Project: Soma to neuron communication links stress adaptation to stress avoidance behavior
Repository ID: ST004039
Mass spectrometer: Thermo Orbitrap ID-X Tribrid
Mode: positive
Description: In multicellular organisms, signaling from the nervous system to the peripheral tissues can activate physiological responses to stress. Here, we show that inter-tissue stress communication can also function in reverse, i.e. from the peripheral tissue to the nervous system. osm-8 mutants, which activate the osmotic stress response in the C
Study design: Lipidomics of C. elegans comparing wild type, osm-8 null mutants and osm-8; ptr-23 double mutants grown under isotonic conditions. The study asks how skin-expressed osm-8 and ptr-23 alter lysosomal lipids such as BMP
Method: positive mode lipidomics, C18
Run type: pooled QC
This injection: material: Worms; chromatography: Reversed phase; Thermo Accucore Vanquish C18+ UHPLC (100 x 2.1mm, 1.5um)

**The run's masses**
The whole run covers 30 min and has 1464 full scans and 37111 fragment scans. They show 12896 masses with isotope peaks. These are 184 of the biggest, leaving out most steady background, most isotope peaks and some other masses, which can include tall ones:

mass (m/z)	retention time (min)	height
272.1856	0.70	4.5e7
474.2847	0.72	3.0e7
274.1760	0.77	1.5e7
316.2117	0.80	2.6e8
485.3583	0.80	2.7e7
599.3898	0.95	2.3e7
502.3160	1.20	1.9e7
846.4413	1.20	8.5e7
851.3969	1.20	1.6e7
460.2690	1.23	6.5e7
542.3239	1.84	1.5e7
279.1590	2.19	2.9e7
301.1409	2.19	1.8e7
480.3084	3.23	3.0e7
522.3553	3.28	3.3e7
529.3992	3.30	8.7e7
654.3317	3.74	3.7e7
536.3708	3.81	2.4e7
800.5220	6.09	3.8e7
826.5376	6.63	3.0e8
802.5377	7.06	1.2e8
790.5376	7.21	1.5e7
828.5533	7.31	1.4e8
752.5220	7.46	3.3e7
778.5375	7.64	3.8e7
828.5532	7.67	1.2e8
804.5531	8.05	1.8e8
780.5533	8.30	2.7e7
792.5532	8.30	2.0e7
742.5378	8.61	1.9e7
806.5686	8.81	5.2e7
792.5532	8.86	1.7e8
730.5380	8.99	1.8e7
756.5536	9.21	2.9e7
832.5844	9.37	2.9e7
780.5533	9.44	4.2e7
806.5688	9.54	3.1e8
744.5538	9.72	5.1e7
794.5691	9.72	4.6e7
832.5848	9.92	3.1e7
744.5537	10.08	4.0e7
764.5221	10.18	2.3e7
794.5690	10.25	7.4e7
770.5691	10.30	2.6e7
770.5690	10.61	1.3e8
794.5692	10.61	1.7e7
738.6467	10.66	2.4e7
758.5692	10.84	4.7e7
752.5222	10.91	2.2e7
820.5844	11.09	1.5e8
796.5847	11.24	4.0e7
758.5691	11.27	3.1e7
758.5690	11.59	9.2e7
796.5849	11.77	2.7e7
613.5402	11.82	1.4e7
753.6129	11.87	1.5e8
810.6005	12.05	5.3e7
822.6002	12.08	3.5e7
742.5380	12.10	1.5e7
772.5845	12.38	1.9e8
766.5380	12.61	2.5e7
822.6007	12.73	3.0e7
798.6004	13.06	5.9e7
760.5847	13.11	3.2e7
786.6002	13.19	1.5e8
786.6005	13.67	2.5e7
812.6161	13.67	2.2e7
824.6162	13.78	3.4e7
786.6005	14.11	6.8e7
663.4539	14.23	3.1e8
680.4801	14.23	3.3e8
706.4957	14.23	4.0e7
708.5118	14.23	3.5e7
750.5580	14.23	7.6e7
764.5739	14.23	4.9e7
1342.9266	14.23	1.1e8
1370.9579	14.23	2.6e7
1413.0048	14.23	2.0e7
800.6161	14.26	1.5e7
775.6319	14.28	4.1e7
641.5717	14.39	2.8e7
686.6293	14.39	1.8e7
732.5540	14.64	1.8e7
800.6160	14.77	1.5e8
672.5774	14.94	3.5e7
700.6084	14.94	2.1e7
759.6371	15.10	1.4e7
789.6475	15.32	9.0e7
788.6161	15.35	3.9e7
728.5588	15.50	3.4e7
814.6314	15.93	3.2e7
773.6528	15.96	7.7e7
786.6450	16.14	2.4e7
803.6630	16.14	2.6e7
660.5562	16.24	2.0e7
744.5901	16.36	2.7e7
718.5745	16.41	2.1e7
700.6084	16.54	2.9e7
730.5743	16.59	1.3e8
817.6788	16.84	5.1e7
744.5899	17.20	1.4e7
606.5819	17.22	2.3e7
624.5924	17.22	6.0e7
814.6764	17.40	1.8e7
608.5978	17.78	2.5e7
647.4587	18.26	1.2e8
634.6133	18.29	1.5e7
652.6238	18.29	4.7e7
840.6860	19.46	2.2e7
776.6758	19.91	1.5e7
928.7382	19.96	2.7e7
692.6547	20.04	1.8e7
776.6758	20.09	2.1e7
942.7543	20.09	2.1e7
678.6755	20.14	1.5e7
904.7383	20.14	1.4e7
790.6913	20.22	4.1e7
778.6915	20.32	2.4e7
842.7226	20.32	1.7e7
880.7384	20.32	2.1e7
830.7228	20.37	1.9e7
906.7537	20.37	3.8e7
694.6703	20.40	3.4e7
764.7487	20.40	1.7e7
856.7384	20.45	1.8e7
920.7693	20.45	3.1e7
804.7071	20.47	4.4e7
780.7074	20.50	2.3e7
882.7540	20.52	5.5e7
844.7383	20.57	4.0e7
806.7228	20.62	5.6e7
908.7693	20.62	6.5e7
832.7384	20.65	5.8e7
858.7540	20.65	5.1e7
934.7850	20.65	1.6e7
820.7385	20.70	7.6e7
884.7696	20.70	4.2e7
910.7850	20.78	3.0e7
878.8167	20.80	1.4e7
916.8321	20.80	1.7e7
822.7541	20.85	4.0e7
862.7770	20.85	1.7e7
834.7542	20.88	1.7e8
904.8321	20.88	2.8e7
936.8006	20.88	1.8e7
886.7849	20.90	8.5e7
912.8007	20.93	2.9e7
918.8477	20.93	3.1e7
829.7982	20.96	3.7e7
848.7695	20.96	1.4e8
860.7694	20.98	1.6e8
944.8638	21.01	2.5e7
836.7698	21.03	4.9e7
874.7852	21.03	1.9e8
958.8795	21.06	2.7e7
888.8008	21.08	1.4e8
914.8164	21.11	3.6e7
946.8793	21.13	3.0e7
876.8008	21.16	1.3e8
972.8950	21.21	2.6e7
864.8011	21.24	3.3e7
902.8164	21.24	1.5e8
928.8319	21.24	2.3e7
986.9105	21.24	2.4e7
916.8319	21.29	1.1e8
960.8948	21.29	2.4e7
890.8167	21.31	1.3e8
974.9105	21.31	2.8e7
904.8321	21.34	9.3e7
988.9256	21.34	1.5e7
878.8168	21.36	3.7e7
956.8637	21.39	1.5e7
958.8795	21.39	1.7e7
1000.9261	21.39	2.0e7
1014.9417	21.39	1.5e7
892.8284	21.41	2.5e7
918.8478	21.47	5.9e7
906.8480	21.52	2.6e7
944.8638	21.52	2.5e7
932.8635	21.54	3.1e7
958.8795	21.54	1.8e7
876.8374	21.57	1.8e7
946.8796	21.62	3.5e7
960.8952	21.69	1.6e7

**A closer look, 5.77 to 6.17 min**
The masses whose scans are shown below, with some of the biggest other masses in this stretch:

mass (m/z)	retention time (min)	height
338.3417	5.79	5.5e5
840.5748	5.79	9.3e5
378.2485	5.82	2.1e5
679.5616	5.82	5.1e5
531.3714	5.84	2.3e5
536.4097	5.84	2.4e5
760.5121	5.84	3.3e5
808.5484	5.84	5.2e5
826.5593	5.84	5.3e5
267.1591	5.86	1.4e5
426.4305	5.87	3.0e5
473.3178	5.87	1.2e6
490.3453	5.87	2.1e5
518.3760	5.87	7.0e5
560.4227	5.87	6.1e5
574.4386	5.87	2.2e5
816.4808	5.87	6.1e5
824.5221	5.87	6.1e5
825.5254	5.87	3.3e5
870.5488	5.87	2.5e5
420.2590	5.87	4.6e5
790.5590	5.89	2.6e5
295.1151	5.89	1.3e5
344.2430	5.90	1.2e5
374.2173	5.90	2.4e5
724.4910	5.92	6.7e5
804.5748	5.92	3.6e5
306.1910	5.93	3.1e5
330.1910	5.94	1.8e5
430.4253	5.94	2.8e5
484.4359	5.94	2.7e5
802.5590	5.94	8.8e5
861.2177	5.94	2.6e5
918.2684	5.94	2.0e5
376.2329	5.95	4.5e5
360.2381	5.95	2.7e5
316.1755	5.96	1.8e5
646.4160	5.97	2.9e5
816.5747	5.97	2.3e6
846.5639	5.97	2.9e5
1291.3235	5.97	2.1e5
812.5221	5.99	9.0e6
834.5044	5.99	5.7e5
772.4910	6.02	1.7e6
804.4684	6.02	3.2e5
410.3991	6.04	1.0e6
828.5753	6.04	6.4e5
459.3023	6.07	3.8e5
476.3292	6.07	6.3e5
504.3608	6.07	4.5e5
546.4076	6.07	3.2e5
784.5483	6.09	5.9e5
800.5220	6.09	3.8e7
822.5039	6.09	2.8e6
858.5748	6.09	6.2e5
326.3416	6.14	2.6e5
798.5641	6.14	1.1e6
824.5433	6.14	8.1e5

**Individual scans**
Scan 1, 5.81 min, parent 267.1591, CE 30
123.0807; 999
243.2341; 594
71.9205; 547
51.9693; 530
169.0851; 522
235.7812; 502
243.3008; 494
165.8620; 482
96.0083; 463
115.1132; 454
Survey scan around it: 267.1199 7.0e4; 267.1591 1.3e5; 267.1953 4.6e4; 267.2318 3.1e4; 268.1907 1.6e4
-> Ion formula probably C15H23O4+. The spectrum may be mixed.

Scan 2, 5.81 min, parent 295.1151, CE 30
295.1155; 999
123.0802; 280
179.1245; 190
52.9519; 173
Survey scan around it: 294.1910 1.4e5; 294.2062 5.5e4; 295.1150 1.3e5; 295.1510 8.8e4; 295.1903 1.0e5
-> Ion formula probably C13H20NaO6+. Another ion of the same compound would help confirm this. The spectrum may be mixed.

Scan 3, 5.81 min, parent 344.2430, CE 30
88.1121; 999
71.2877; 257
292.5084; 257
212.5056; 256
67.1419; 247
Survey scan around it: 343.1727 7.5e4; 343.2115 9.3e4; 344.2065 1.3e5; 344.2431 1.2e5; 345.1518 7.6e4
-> Ion formula probably C18H34NO5+. A better scan would help confirm this. Some main peaks are unassigned, so the spectrum may be mixed. The spectrum may be mixed.

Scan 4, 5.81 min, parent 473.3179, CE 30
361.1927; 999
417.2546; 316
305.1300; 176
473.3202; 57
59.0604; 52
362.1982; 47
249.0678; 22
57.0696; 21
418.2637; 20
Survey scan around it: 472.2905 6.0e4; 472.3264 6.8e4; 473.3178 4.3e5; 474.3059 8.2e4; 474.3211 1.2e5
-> Ion formula probably C29H46O3P+. Confidence 0.72. Likely class: Benzene and substituted derivatives.
Peaks:
  305.1300: C17H22O3P+ (loss of C12H24)
  361.1927: C21H30O3P+ (loss of C8H16)
  417.2546: C25H38O3P+ (loss of C4H8)
  473.3202: C29H46O3P+ precursor

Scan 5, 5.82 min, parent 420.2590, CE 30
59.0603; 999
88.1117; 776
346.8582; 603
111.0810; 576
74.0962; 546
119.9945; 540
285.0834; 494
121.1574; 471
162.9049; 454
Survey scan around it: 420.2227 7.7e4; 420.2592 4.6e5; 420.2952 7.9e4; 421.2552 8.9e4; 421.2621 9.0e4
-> Ion formula probably C20H38NO8+. A better scan would help confirm this. Some main peaks are unassigned, so the spectrum may be mixed.

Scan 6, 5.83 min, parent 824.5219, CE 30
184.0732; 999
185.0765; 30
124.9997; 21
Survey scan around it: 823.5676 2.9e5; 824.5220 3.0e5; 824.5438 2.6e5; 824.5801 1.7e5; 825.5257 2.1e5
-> Ion formula probably C43H80KNO9P+. The spectrum may be mixed.

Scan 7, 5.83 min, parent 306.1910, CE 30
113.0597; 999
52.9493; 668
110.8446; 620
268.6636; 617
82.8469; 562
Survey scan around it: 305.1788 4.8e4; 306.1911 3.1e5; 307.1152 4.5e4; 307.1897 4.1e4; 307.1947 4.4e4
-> Ion formula probably C14H28NO6+. Some main peaks are unassigned, so the spectrum may be mixed.

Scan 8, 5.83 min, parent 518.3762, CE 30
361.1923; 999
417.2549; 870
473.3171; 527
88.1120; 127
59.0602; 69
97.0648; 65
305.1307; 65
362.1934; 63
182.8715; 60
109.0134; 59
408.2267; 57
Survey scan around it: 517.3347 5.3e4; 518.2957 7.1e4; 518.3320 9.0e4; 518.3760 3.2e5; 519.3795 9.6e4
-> Precursor loses C2H7N to 473.3171. Fragments with one fitting formula: 97.0648 C6H9O+, 88.1120 C5H14N+, 59.0602 C2H7N2+. No confident formula. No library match.

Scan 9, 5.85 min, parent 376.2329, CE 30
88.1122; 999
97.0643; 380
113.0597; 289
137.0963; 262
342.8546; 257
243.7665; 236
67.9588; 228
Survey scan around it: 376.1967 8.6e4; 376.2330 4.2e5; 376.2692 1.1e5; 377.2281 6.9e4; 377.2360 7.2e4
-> Ion formula probably C18H34NO7+. A better scan would help confirm this. Confidence 0.77.
Peaks:
  88.1122: C5H14N+
  97.0643: C6H9O+
  113.0597: C6H9O2+
  137.0963: C9H13O+

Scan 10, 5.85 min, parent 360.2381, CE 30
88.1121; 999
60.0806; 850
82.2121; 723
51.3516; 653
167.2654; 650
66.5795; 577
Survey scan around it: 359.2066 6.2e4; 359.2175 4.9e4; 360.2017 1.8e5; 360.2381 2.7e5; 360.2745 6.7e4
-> Ion formula probably C18H34NO6+. Some main peaks are unassigned, so the spectrum may be mixed. The spectrum may be mixed.

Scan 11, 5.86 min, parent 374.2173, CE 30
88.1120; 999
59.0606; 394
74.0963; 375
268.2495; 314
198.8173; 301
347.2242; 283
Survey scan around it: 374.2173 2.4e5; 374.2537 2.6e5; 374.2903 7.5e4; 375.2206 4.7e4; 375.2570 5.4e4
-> Ion formula probably C18H32NO7+. A better scan would help confirm this. Confidence 0.83. The spectrum may be mixed.
Peaks:
  74.0963: C4H12N+
  88.1120: C5H14N+

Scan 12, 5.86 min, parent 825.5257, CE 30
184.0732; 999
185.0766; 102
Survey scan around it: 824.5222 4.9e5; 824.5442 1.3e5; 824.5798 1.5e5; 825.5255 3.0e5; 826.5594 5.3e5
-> Ion formula probably C46H76NNaO8P+. What was isolated is the M+1 isotope of that ion. Confidence 0.72.

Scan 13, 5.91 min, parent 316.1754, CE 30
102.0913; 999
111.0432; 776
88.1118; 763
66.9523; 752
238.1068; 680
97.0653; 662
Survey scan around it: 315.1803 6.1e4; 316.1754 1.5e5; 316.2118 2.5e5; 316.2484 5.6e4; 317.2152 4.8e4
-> Ion formula probably C15H26NO6+. Confidence 0.69. The spectrum may be mixed.
Peaks:
  88.1118: C5H14N+
  97.0653: C6H9O+
  102.0913: C5H12NO+
  111.0432: C6H7O2+
  238.1068: C12H16NO4+

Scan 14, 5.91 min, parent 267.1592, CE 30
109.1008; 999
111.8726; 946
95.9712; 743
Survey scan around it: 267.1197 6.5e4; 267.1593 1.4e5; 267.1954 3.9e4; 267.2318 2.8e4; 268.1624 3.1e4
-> Ion formula probably C15H23O4+.

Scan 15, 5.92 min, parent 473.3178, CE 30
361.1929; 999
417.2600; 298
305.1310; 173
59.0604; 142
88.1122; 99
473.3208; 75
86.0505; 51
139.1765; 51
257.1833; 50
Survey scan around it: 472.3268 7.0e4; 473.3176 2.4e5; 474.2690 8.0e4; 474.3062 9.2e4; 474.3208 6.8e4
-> Fragments with one fitting formula: 88.1122 C5H14N+, 59.0604 C2H7N2+. No confident formula. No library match.

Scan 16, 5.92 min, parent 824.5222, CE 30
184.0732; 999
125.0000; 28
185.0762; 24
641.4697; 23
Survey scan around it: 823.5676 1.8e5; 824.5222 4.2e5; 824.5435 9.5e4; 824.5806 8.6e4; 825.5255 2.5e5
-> Ion formula probably C46H76NNaO8P+. A better scan would help confirm this. Confidence 0.82.

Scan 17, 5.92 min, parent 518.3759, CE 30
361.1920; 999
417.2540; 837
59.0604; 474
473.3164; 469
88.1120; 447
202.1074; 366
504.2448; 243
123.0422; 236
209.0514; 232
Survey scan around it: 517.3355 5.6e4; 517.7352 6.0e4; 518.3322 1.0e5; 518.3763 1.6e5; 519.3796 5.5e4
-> Precursor loses C2H7N to 473.3164. Fragments with one fitting formula: 88.1120 C5H14N+, 59.0604 C2H7N2+. No confident formula. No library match. The spectrum may be mixed.

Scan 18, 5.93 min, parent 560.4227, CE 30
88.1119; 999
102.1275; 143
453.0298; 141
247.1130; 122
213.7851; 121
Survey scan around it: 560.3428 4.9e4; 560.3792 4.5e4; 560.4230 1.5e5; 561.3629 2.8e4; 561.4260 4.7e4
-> Fragments with one fitting formula: 102.1275 C6H16N+, 88.1119 C5H14N+. No confident formula. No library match.

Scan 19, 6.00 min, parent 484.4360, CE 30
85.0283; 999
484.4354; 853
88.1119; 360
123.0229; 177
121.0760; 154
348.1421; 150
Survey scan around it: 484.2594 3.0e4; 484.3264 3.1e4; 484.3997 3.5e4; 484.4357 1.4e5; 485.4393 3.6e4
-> Ion formula probably C29H58NO4+. Confidence 0.90. The spectrum may be mixed.
Peaks:
  85.0283: C4H5O2+
  88.1119: C5H14N+
  484.4354: C29H58NO4+ precursor

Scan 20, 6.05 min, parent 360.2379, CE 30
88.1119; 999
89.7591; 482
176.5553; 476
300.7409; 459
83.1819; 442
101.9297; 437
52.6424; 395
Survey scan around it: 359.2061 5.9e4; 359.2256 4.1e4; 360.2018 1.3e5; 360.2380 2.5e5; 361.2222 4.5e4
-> Ion formula probably C18H34NO6+. A better scan would help confirm this. Some main peaks are unassigned, so the spectrum may be mixed.

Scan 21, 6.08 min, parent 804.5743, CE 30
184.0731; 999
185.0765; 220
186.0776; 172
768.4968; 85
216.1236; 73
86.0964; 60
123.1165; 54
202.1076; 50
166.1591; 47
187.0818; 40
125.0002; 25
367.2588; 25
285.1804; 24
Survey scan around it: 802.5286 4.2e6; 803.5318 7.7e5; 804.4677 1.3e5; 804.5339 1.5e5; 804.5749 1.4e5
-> Ion formula probably C43H83NO10P+. Confidence 0.63. The spectrum may be mixed.
Peaks:
  86.0964: C5H12N+
  123.1165: C9H15+
  166.1591: C11H20N+
  184.0731: C5H15NO4P+
  202.1076: C9H16NO4+
  216.1236: C10H18NO4+

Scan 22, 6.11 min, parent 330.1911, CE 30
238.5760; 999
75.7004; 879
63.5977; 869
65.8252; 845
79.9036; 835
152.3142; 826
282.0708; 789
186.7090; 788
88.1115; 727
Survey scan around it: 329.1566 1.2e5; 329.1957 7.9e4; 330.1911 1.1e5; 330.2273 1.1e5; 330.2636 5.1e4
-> Ion formula probably C16H28NO6+. A better scan would help confirm this. Some main peaks are unassigned, so the spectrum may be mixed. The spectrum may be mixed.

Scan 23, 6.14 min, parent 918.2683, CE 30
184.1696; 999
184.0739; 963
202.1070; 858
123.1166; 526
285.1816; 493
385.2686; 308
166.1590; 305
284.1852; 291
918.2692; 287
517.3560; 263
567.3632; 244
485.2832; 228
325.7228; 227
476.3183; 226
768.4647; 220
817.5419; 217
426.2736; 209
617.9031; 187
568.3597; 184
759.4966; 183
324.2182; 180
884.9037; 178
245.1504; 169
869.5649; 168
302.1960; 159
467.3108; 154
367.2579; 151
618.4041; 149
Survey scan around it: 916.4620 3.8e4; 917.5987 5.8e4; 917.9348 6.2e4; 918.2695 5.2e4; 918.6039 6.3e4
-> Fragments with one fitting formula: 166.1590 C11H20N+, 123.1166 C9H15+. No confident formula. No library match. The spectrum may be mixed.

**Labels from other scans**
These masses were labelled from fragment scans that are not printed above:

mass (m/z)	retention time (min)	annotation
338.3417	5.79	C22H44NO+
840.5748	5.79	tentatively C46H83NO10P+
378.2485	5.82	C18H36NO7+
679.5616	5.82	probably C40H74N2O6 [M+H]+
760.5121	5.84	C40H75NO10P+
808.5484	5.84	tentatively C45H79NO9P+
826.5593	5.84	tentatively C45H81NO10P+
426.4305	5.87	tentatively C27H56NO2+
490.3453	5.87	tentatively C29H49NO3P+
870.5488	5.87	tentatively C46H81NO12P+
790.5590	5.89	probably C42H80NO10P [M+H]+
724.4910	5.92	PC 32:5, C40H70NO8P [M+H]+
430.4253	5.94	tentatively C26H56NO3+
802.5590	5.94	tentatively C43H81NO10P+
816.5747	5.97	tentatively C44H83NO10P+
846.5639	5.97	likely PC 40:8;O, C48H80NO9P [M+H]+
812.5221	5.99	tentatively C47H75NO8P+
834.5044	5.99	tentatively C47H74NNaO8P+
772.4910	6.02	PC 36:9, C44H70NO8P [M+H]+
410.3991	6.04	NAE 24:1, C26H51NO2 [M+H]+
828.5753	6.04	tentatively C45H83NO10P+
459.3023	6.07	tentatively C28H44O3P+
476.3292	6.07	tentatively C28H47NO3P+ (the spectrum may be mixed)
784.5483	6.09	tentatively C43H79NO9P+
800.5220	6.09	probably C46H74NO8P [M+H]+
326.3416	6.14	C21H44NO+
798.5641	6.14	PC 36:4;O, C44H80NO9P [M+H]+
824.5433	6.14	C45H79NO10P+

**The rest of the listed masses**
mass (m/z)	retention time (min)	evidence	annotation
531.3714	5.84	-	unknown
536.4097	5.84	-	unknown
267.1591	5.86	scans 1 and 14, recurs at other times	tentatively C15H23O4+ (the spectrum may be mixed) (perhaps background, or a peak's tail)
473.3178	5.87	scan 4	tentatively C29H46O3P+
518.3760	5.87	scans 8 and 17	unknown
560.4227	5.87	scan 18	unknown
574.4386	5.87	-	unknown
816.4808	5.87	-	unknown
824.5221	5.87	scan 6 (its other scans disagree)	tentatively C43H80KNO9P+ (the spectrum may be mixed)
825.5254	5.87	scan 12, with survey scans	probably an isotope peak of 824.5221
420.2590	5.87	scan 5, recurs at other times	tentatively C20H38NO8+ (the spectrum may be mixed) (perhaps background, or a peak's tail)
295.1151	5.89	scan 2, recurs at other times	tentatively C13H20NaO6+ (the spectrum may be mixed) (perhaps background, or a peak's tail)
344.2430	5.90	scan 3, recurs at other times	tentatively C18H34NO5+ (the spectrum may be mixed) (perhaps background, or a peak's tail)
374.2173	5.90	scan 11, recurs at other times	tentatively C18H32NO7+ (the spectrum may be mixed) (perhaps background, or a peak's tail)
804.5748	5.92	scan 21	tentatively C43H83NO10P+ (the spectrum may be mixed)
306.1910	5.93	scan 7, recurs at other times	tentatively C14H28NO6+ (the spectrum may be mixed) (perhaps background, or a peak's tail)
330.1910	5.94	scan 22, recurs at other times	tentatively C16H28NO6+ (the spectrum may be mixed) (perhaps background, or a peak's tail)
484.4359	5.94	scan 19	tentatively C29H58NO4+ (the spectrum may be mixed)
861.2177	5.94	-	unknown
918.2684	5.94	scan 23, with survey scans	probably an isotope peak of 917.6001
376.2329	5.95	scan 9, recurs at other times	tentatively C18H34NO7+ (perhaps background, or a peak's tail)
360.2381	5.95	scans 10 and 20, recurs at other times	tentatively C18H34NO6+ (the spectrum may be mixed) (perhaps background, or a peak's tail)
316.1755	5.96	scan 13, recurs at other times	tentatively C15H26NO6+ (the spectrum may be mixed) (perhaps background, or a peak's tail)
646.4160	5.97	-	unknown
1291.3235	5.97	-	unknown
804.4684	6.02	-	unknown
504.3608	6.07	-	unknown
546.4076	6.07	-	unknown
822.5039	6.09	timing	probably [M+Na]+ of the molecule that gives 800.5220 (C46H74NO8P)
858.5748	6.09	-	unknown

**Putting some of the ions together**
- At 6.09 min, 2 masses probably come from one molecule, C46H74NO8P: 800.5220 [M+H]+ and 822.5039 [M+Na]+.